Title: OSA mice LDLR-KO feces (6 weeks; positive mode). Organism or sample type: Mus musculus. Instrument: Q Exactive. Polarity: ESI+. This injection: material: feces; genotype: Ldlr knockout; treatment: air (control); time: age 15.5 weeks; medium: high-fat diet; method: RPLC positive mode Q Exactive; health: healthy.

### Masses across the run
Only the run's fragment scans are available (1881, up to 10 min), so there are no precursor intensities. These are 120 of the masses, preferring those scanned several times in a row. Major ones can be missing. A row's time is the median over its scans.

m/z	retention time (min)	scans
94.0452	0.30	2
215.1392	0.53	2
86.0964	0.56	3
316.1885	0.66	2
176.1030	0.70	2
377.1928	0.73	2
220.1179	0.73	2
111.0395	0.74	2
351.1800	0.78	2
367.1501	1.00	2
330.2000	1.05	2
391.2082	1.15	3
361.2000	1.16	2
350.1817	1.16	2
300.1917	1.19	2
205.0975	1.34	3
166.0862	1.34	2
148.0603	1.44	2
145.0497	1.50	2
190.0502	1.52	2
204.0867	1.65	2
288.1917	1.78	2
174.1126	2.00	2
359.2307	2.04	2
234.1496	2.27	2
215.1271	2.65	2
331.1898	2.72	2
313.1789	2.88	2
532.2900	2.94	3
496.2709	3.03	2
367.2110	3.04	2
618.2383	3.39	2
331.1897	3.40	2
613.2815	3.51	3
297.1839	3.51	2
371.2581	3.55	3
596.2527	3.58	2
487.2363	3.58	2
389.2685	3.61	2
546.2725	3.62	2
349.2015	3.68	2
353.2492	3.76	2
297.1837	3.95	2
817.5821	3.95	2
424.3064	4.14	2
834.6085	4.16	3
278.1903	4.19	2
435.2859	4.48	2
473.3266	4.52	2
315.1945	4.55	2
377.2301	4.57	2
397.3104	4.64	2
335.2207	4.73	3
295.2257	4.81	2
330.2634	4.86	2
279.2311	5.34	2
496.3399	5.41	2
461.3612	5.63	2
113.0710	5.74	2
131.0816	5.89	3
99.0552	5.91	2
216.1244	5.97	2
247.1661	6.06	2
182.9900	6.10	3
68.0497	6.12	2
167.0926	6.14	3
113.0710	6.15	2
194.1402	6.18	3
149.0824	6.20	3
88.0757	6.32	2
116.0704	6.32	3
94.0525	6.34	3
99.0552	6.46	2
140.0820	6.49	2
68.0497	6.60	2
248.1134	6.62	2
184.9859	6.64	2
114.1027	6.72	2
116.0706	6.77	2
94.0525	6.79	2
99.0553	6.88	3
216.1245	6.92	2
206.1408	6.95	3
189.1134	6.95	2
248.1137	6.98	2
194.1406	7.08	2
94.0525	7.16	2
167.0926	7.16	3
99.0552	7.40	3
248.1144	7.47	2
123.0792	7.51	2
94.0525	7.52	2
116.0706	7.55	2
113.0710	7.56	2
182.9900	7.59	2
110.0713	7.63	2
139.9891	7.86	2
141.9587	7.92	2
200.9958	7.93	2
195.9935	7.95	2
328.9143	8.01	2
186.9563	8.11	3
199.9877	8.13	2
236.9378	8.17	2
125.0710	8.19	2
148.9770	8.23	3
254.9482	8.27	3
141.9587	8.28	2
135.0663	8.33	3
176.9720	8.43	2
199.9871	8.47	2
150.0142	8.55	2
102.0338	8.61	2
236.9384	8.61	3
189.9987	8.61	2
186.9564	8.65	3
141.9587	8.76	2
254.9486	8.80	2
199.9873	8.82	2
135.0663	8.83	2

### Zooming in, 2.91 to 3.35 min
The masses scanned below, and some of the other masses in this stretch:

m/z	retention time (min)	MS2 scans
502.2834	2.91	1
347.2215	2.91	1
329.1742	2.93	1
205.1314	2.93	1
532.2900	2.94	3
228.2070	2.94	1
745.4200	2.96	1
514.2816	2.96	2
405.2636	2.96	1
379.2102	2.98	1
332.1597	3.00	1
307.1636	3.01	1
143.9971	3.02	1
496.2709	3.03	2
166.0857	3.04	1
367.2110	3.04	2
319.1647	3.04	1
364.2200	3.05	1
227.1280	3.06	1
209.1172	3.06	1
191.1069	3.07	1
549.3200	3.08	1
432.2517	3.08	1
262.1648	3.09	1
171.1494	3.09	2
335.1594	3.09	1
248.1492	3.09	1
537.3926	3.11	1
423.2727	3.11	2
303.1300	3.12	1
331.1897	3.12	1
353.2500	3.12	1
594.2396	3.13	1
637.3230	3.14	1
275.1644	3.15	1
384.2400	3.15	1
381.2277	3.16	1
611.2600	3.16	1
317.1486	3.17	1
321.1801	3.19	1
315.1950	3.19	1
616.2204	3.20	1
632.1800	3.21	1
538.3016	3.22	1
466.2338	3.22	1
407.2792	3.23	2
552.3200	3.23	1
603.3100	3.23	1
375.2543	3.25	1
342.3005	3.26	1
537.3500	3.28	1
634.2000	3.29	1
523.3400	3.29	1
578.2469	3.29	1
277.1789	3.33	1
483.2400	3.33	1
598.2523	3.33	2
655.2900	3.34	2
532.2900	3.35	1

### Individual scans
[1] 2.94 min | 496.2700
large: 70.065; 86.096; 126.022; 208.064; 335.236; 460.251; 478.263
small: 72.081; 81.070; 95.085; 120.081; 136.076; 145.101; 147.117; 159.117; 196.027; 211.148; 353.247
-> [M+H-H2O]+ of C26H43NO7S; probably CC(CCC(=O)NCCS(=O)(=O)O)C1CCC2C3C(O)CC4CC(=O)CCC4(C)C3CC(O)C12C or a near isomer. Likely class: Steroids and steroid derivatives.
Chance of each structure: CC(CCC(=O)NCCS(=O)(=O)O)C1CCC2C3C(O)CC4CC(=O)CCC4(C)C3CC(O)C12C as [M+H-H2O]+ (19%); CC(CCC(=O)NCCS(=O)(=O)O)C1CCC2C3CCC4CC(=O)CCC4(C)C3=CC(O)C12C as [M+H]+ (in silico) (11%); other (70%)
Assigned peaks: 70.065 C4H8N+; 72.081 C4H10N+; 81.070 C6H9+; 86.096 C5H12N+; 95.085 C7H11+; 120.081 C8H10N+; 126.022 C2H8NO3S+; 136.076 C8H10NO+; 145.101 C11H13+; 147.117 C11H15+; 159.117 C12H15+; 196.027 C5H10NO5S+; 208.064 C7H14NO4S+; 211.148 C16H19+; 335.236 C24H31O+; 353.247 C24H33O2+; 460.251 C26H38NO4S+ loss of 2 H2O; 478.263 C26H40NO5S+ loss of H2O

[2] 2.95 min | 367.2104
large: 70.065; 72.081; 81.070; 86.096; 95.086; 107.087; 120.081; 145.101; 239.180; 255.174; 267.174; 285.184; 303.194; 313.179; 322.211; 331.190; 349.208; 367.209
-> Losses from the precursor: 2 H2O to 331.190, 3 H2O to 313.179, CH2O2 + H2O to 303.194. Fragments with one fitting formula: 145.101 C11H13+, 120.081 C8H10N+, 107.087 C8H11+, 95.086 C7H11+, 86.096 C5H12N+, 81.070 C6H9+, 72.081 C4H10N+, 70.065 C4H8N+. Often a marker: 120.081 (phenylalanine immonium), 86.096 (leucine or isoleucine immonium), 70.065 (proline immonium); isomers are possible.

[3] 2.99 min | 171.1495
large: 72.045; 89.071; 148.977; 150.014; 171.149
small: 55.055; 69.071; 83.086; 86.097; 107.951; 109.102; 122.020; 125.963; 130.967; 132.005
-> [M+H]+ of C9H18N2O; best candidate, uncertain: 3-Cyclohexyl-1,1-dimethylurea, CN(C)C(=O)NC1CCCCC1.
Chance of each structure for C9H18N2O [M+H]+: 3-Cyclohexyl-1,1-dimethylurea, CN(C)C(=O)NC1CCCCC1 (62%); other (38%)
Assigned peaks: 55.055 C4H7+ loss of C5H12N2O; 69.071 C5H9+ loss of C4H10N2O; 72.045 C3H6NO+ loss of C6H13N; 83.086 C6H11+ loss of C3H8N2O; 86.097 C5H12N+ loss of C4H7NO; 89.071 C3H9N2O+ loss of C6H10; 109.102 C8H13+ loss of CH6N2O; 171.149 C9H19N2O+ (precursor)

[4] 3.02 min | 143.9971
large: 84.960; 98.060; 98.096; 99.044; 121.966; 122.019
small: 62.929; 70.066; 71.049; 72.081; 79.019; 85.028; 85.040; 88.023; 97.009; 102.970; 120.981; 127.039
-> Fragments with one fitting formula: 79.019 C5H3O+.

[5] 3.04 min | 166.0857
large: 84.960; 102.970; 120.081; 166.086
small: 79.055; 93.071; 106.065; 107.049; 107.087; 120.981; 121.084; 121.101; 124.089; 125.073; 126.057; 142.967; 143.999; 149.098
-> Ion formula C9H12NO2+; adduct and structure open.

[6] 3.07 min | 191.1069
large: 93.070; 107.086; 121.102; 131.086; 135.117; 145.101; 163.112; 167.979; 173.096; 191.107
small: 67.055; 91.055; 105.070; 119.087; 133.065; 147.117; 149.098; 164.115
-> Ion formula C12H15O2+; adduct and structure open.
Assigned peaks: 67.055 C5H7+ loss of C7H8O2; 91.055 C7H7+ loss of C5H8O2; 93.070 C7H9+ loss of C5H6O2; 105.070 C8H9+ loss of C4H6O2; 107.086 C8H11+ loss of C4H4O2; 121.102 C9H13+ loss of C3H2O2; 131.086 C10H11+ loss of C2H4O2; 133.065 C9H9O+ loss of C3H6O; 135.117 C10H15+ loss of C2O2; 145.101 C11H13+ loss of CH2O2; 147.117 C11H15+ loss of CO2; 163.112 C11H15O+ loss of CO; 173.096 C12H13O+ loss of H2O; 191.107 C12H15O2+ (precursor)

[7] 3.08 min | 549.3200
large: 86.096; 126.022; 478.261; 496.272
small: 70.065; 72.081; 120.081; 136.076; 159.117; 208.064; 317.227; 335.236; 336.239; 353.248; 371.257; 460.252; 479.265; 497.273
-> Ion formula C26H49N2O8S+; adduct and structure open. This ion alone may not settle the call.
Assigned peaks: 70.065 C4H8N+; 72.081 C4H10N+; 86.096 C5H12N+; 120.081 C8H10N+; 126.022 C2H8NO3S+; 136.076 C8H10NO+; 159.117 C12H15+; 208.064 C7H14NO4S+; 317.227 C16H33N2O2S+; 371.257 C24H35O3+; 460.252 C26H38NO4S+; 478.261 C26H40NO5S+; 496.272 C26H42NO6S+ loss of 2 H2O + NH3

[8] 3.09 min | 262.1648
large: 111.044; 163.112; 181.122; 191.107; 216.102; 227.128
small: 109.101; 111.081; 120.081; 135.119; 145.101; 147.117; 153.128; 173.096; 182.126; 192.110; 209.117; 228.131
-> C12H24NO5+; most likely C12H20O5 as [M+NH4]+. No structure assigned.
Assigned peaks: 109.101 C8H13+ loss of C4H11NO5; 111.044 C6H7O2+; 111.081 C7H11O+ loss of C5H13NO4; 145.101 C11H13+; 147.117 C11H15+; 153.128 C10H17O+ loss of C2H7NO4; 163.112 C11H15O+; 173.096 C12H13O+; 181.122 C11H17O2+; 191.107 C12H15O2+; 209.117 C12H17O3+ loss of 2 H2O + NH3; 227.128 C12H19O4+ loss of H2O + NH3

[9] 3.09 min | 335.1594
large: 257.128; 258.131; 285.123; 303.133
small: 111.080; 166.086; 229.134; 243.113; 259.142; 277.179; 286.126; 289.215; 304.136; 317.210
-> C17H23N2O5+; most likely C17H22N2O5 as [M+H]+. No structure assigned.
Assigned peaks: 111.080 C7H11O+; 166.086 C9H12NO2+ loss of C8H11NO3; 229.134 C14H17N2O+ loss of C3H6O4; 243.113 C14H15N2O2+ loss of C3H8O3; 257.128 C15H17N2O2+ loss of C2H6O3; 259.142 C15H19N2O2+ loss of C2H4O3; 285.123 C16H17N2O3+; 303.133 C16H19N2O4+ loss of CH4O

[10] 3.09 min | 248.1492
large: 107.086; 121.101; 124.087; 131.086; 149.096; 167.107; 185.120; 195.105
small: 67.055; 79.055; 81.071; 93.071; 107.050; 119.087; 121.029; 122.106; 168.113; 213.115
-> C11H22NO5+; most likely C11H18O5 as [M+NH4]+. No structure assigned.
Assigned peaks: 67.055 C5H7+ loss of C6H15NO5; 79.055 C6H7+; 81.071 C6H9+ loss of C5H13NO5; 93.071 C7H9+; 107.050 C7H7O+; 107.086 C8H11+; 119.087 C9H11+; 121.029 C7H5O2+; 121.101 C9H13+; 131.086 C10H11+; 149.096 C10H13O+; 167.107 C10H15O2+

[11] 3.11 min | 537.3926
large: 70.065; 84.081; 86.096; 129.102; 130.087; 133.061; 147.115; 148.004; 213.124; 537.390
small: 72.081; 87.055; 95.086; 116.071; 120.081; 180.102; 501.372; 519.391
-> C30H53N2O6+; most likely C30H52N2O6 as [M+H]+. No structure assigned. Likely class: Steroids and steroid derivatives.
Chance of each structure for C30H52N2O6 [M+H]+: Lys-bMCA, CC(CCC(=O)NC(CCCCN)C(=O)O)C1CCC2C3C(O)C(O)C4CC(O)CCC4(C)C3CCC12C (in silico) (7%); Lys-CA, CC(CCC(=O)NC(CCCCN)C(=O)O)C1CCC2C3C(O)CC4CC(O)CCC4(C)C3CC(O)C12C (5%); other (88%)
Assigned peaks: 70.065 C4H8N+; 72.081 C4H10N+; 84.081 C5H10N+; 86.096 C5H12N+; 87.055 C3H7N2O+; 95.086 C7H11+; 116.071 C5H10NO2+; 120.081 C8H10N+; 129.102 C6H13N2O+; 130.087 C6H12NO2+; 133.061 C4H9N2O3+; 180.102 C10H14NO2+; 213.124 C10H17N2O3+; 501.372 C30H49N2O4+ loss of 2 H2O; 537.390 C30H53N2O6+ (precursor)

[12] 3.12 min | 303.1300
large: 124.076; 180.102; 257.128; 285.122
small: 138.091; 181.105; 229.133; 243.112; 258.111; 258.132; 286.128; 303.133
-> Candidate ion formulas, none certain: C14H20N2NaO4+, score 0.10.

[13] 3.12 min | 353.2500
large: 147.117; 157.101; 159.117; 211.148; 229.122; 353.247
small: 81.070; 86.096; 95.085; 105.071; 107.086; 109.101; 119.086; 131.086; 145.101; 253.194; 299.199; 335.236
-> Fragments with one fitting formula: 157.101 C12H13+, 147.117 C11H15+, 145.101 C11H13+, 131.086 C10H11+, 119.086 C9H11+, 109.101 C8H13+, 107.086 C8H11+, 105.071 C8H9+, 95.085 C7H11+, 86.096 C5H12N+, 81.070 C6H9+. Often a marker: 86.096 (leucine or isoleucine immonium); isomers are possible.

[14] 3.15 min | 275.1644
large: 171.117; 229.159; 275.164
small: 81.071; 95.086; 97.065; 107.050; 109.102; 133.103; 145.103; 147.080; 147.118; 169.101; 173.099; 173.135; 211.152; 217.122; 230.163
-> Ion formula C17H23O3+; adduct and structure open.
Assigned peaks: 81.071 C6H9+ loss of C11H14O3; 95.086 C7H11+ loss of C10H12O3; 97.065 C6H9O+ loss of C11H14O2; 107.050 C7H7O+ loss of C10H16O2; 109.102 C8H13+ loss of C9H10O3; 147.080 C10H11O+ loss of C7H12O2; 147.118 C11H15+ loss of C6H8O3; 169.101 C13H13+ loss of C4H10O3; 171.117 C13H15+ loss of C4H8O3; 217.122 C14H17O2+ loss of C3H6O; 229.159 C16H21O+ loss of CH2O2; 275.164 C17H23O3+ (precursor)

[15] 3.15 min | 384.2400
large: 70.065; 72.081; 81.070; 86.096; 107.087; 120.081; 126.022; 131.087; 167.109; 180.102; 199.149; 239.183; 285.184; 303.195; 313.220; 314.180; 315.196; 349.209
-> Ion formula C20H34NO6+; adduct and structure open.
Assigned peaks: 81.070 C6H9+; 107.087 C8H11+; 180.102 C10H14NO2+; 199.149 C15H19+; 285.184 C19H25O2+; 303.195 C19H27O3+

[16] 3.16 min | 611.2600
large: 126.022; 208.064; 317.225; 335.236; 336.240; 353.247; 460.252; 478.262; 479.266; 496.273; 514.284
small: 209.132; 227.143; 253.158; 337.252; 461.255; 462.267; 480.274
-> No annotation.

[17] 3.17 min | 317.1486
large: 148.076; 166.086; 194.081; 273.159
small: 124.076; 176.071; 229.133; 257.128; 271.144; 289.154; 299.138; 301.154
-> Ion formula C17H21N2O4+; adduct and structure open.
Assigned peaks: 124.076 C7H10NO+ loss of C10H11NO3; 148.076 C9H10NO+ loss of C8H11NO3; 166.086 C9H12NO2+ loss of C8H9NO2; 176.071 C10H10NO2+ loss of C7H11NO2; 194.081 C10H12NO3+ loss of C7H9NO; 229.133 C14H17N2O+ loss of C3H4O3; 257.128 C15H17N2O2+ loss of C2H4O2; 271.144 C16H19N2O2+ loss of CH2O2; 273.159 C16H21N2O2+ loss of CO2; 289.154 C16H21N2O3+ loss of CO; 299.138 C17H19N2O3+ loss of H2O

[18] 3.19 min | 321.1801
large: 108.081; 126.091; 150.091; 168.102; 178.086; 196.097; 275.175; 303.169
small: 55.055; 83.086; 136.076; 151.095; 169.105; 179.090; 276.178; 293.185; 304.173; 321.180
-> C17H25N2O4+; most likely C17H24N2O4 as [M+H]+. No structure assigned.
Assigned peaks: 55.055 C4H7+; 83.086 C6H11+; 108.081 C7H10N+; 126.091 C7H12NO+ loss of C10H13NO3; 136.076 C8H10NO+ loss of C9H15NO3; 150.091 C9H12NO+ loss of C8H13NO3; 168.102 C9H14NO2+ loss of C8H11NO2; 178.086 C10H12NO2+ loss of C7H13NO2; 196.097 C10H14NO3+ loss of C7H11NO; 275.175 C16H23N2O2+ loss of CH2O2; 293.185 C16H25N2O3+ loss of CO; 303.169 C17H23N2O3+ loss of H2O; 321.180 C17H25N2O4+ (precursor)

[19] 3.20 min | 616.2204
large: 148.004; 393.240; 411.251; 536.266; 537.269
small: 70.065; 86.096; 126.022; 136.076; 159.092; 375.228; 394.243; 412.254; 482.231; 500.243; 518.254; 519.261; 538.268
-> C26H43NNaO10S2+; most likely C26H43NO10S2 as [M+Na]+. No structure assigned.
Chance of each structure for C26H43NO10S2 [M+Na]+: CC(CCC(=O)NCCS(=O)(=O)O)C1CCC2C3C(=O)CC4CC(OS(=O)(=O)O)CCC4(C)C3CC(O)C12C (in silico) (7%); CC(CCC(=O)NCCS(=O)(=O)O)C1CCC2C3C(OS(=O)(=O)O)CC4CC(=O)CCC4(C)C3CC(O)C12C (in silico) (4%); other (89%)
Assigned peaks: 70.065 C4H8N+; 86.096 C5H12N+; 126.022 C2H8NO3S+; 136.076 C8H10NO+; 411.251 C24H36NaO4+; 518.254 C26H41NNaO6S+ loss of H2O4S; 519.261 C25H43O9S+ loss of CNNaOS; 536.266 C26H43NNaO7S+ loss of SO3

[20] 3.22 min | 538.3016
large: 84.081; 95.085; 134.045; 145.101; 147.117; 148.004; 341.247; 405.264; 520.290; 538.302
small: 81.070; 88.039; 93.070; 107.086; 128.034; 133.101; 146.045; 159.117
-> Losses from the precursor: H2O to 520.290. Candidate ion formulas, none certain: C28H44NO9+, score 0.80. Assuming C28H44NO9+: assigned ions: 520.290 C28H42NO8+, 405.264 C24H37O5+, 341.247 C23H33O2+, 159.117 C12H15+, 147.117 C11H15+, 146.045 C5H8NO4+, 145.101 C11H13+, 134.045 C4H8NO4+, 133.101 C10H13+, 128.034 C5H6NO3+, 107.086 C8H11+, 95.085 C7H11+, 93.070 C7H9+, 88.039 C3H6NO2+, 84.081 C5H10N+, 81.070 C6H9+.

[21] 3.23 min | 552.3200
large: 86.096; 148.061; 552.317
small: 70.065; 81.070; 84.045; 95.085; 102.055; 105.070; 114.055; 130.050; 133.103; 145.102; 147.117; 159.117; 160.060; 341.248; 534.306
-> Fragments with one fitting formula: 159.117 C12H15+, 147.117 C11H15+, 145.102 C11H13+, 130.050 C5H8NO3+, 114.055 C5H8NO2+, 105.070 C8H9+, 102.055 C4H8NO2+, 95.085 C7H11+, 86.096 C5H12N+, 84.045 C4H6NO+, 81.070 C6H9+, 70.065 C4H8N+. Often a marker: 86.096 (leucine or isoleucine immonium), 84.045 (glutamate or glutamine fragment), 70.065 (proline immonium); isomers are possible. Candidate ion formulas, none certain: C29H46NO9+, score 0.47.

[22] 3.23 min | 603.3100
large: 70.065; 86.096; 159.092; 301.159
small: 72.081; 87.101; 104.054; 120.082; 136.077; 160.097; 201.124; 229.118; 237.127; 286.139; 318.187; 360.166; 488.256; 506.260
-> C29H43N6O8+; most likely C29H42N6O8 as [M+H]+. No structure assigned.
Assigned peaks: 70.065 C4H8N+; 72.081 C4H10N+; 86.096 C5H12N+; 159.092 C10H11N2+; 201.124 C9H17N2O3+; 237.127 C17H17O+; 286.139 C12H20N3O5+; 318.187 C22H24NO+; 506.260 C24H36N5O7+ loss of C5H7NO

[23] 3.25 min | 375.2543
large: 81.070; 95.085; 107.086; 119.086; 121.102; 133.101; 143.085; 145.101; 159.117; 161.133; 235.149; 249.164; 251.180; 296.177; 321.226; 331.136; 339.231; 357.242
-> Fragments with one fitting formula: 161.133 C12H17+, 159.117 C12H15+, 145.101 C11H13+, 143.085 C11H11+, 133.101 C10H13+, 121.102 C9H13+, 119.086 C9H11+, 107.086 C8H11+, 95.085 C7H11+, 81.070 C6H9+.

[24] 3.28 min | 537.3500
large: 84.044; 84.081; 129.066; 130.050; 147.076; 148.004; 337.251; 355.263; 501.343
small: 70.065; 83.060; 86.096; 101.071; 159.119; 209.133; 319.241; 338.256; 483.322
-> Gln-CA, CC(CCC(=O)NC(CCC(N)=O)C(=O)O)C1CCC2C3C(O)CC4CC(O)CCC4(C)C3CC(O)C12C or a close isomer (C29H48N2O7, [M+H]+). Likely class: Steroids and steroid derivatives.
Assigned peaks: 70.065 C4H8N+; 83.060 C4H7N2+; 84.044 C4H6NO+; 84.081 C5H10N+; 86.096 C5H12N+; 101.071 C4H9N2O+; 129.066 C5H9N2O2+; 130.050 C5H8NO3+; 147.076 C5H11N2O3+; 209.133 C16H17+; 355.263 C24H35O2+ loss of C5H14N2O5; 483.322 C29H43N2O4+ loss of 3 H2O

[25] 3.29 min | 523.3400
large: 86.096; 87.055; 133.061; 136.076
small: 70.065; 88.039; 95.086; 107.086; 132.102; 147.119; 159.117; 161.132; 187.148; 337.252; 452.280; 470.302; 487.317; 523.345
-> C28H47N2O7+; most likely C28H46N2O7 as [M+H]+. No structure assigned. Likely class: Steroids and steroid derivatives.
Assigned peaks: 70.065 C4H8N+; 86.096 C5H12N+; 87.055 C3H7N2O+; 88.039 C3H6NO2+; 95.086 C7H11+; 107.086 C8H11+; 132.102 C6H14NO2+; 133.061 C4H9N2O3+; 136.076 C8H10NO+; 159.117 C12H15+; 161.132 C12H17+; 187.148 C14H19+; 452.280 C28H38NO4+; 487.317 C28H43N2O5+ loss of 2 H2O

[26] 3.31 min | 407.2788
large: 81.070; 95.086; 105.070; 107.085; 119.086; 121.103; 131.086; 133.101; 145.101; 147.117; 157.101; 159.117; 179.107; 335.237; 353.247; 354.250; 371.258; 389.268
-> C24H39O5+; most likely C24H38O5 as [M+H]+. No structure assigned. Likely class: Steroids and steroid derivatives.
Assigned peaks: 81.070 C6H9+; 95.086 C7H11+; 105.070 C8H9+; 107.085 C8H11+; 119.086 C9H11+; 131.086 C10H11+; 133.101 C10H13+; 145.101 C11H13+; 147.117 C11H15+; 157.101 C12H13+; 159.117 C12H15+; 179.107 C11H15O2+; 335.237 C24H31O+; 353.247 C24H33O2+ loss of 3 H2O; 371.258 C24H35O3+ loss of 2 H2O; 389.268 C24H37O4+ loss of H2O

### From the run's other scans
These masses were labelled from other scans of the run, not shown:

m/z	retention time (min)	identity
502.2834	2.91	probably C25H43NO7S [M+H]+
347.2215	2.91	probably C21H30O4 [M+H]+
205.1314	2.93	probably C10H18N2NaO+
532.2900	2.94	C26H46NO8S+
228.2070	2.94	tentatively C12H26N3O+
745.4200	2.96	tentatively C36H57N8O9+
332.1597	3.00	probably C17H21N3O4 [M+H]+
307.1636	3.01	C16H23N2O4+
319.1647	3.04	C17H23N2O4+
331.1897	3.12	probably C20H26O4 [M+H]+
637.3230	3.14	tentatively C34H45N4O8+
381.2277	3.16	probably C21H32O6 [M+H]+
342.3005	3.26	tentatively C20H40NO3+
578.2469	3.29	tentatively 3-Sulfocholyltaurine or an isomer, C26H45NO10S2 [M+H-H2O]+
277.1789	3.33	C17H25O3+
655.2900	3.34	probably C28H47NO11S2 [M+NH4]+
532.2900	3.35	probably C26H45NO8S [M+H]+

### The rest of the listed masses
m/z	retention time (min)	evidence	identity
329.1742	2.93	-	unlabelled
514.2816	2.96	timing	probably [M+H]+ of the molecule that gives 496.2709 (C26H43NO7S)
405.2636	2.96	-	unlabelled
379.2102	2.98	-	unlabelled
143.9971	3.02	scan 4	unlabelled
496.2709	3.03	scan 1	likely CC(CCC(=O)NCCS(=O)(=O)O)C1CCC2C3C(O)CC4CC(=O)CCC4(C)C3CC(O)C12C or an isomer, C26H43NO7S [M+H-H2O]+
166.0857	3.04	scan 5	probably C9H12NO2+
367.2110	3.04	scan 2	unlabelled
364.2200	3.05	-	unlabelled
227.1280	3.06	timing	probably [M+H-H2O]+ of the molecule that gives 262.1648 (C12H20O5)
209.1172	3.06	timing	probably [M+H-2H2O]+ of the molecule that gives 262.1648 (C12H20O5)
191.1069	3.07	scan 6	C12H15O2+
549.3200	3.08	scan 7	probably C26H49N2O8S+
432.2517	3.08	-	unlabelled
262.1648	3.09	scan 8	probably C12H20O5 [M+NH4]+
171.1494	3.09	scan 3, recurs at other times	tentatively 3-Cyclohexyl-1,1-dimethylurea, C9H18N2O [M+H]+ (perhaps background, or a peak's tail)
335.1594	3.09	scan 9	probably C17H22N2O5 [M+H]+
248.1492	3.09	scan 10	probably C11H18O5 [M+NH4]+
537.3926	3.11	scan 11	probably C30H52N2O6 [M+H]+
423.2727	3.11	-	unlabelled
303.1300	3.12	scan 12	unlabelled
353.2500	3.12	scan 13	unlabelled
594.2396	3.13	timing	probably [M+H]+ of the molecule that gives 616.2204 (C26H43NO10S2)
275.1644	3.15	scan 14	C17H23O3+
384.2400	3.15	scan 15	C20H34NO6+
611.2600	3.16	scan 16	unlabelled
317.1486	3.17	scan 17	C17H21N2O4+
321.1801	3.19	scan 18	probably C17H24N2O4 [M+H]+
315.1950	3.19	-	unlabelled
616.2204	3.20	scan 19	probably C26H43NO10S2 [M+Na]+
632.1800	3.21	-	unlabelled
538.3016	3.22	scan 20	unlabelled
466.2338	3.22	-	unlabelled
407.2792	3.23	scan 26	probably C24H38O5 [M+H]+
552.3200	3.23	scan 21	unlabelled
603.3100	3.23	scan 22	probably C29H42N6O8 [M+H]+
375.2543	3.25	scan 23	unlabelled
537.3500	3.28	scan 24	Gln-CA or an isomer, C29H48N2O7 [M+H]+
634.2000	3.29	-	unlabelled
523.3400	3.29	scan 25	probably C28H46N2O7 [M+H]+
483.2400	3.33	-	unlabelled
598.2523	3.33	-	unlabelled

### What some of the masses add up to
- At 3.03 min, 2 masses probably come from one molecule, likely CC(CCC(=O)NCCS(=O)(=O)O)C1CCC2C3C(O)CC4CC(=O)CCC4(C)C3CC(O)C12C or an isomer (C26H43NO7S): 496.2709 [M+H-H2O]+ and 514.2816 [M+H]+.
- At 3.09 min, 3 masses probably come from one molecule, C12H20O5: 262.1648 [M+NH4]+, 227.1280 [M+H-H2O]+ and 209.1172 [M+H-2H2O]+.
- At 3.20 min, 2 masses probably come from one molecule, C26H43NO10S2: 616.2204 [M+Na]+ and 594.2396 [M+H]+.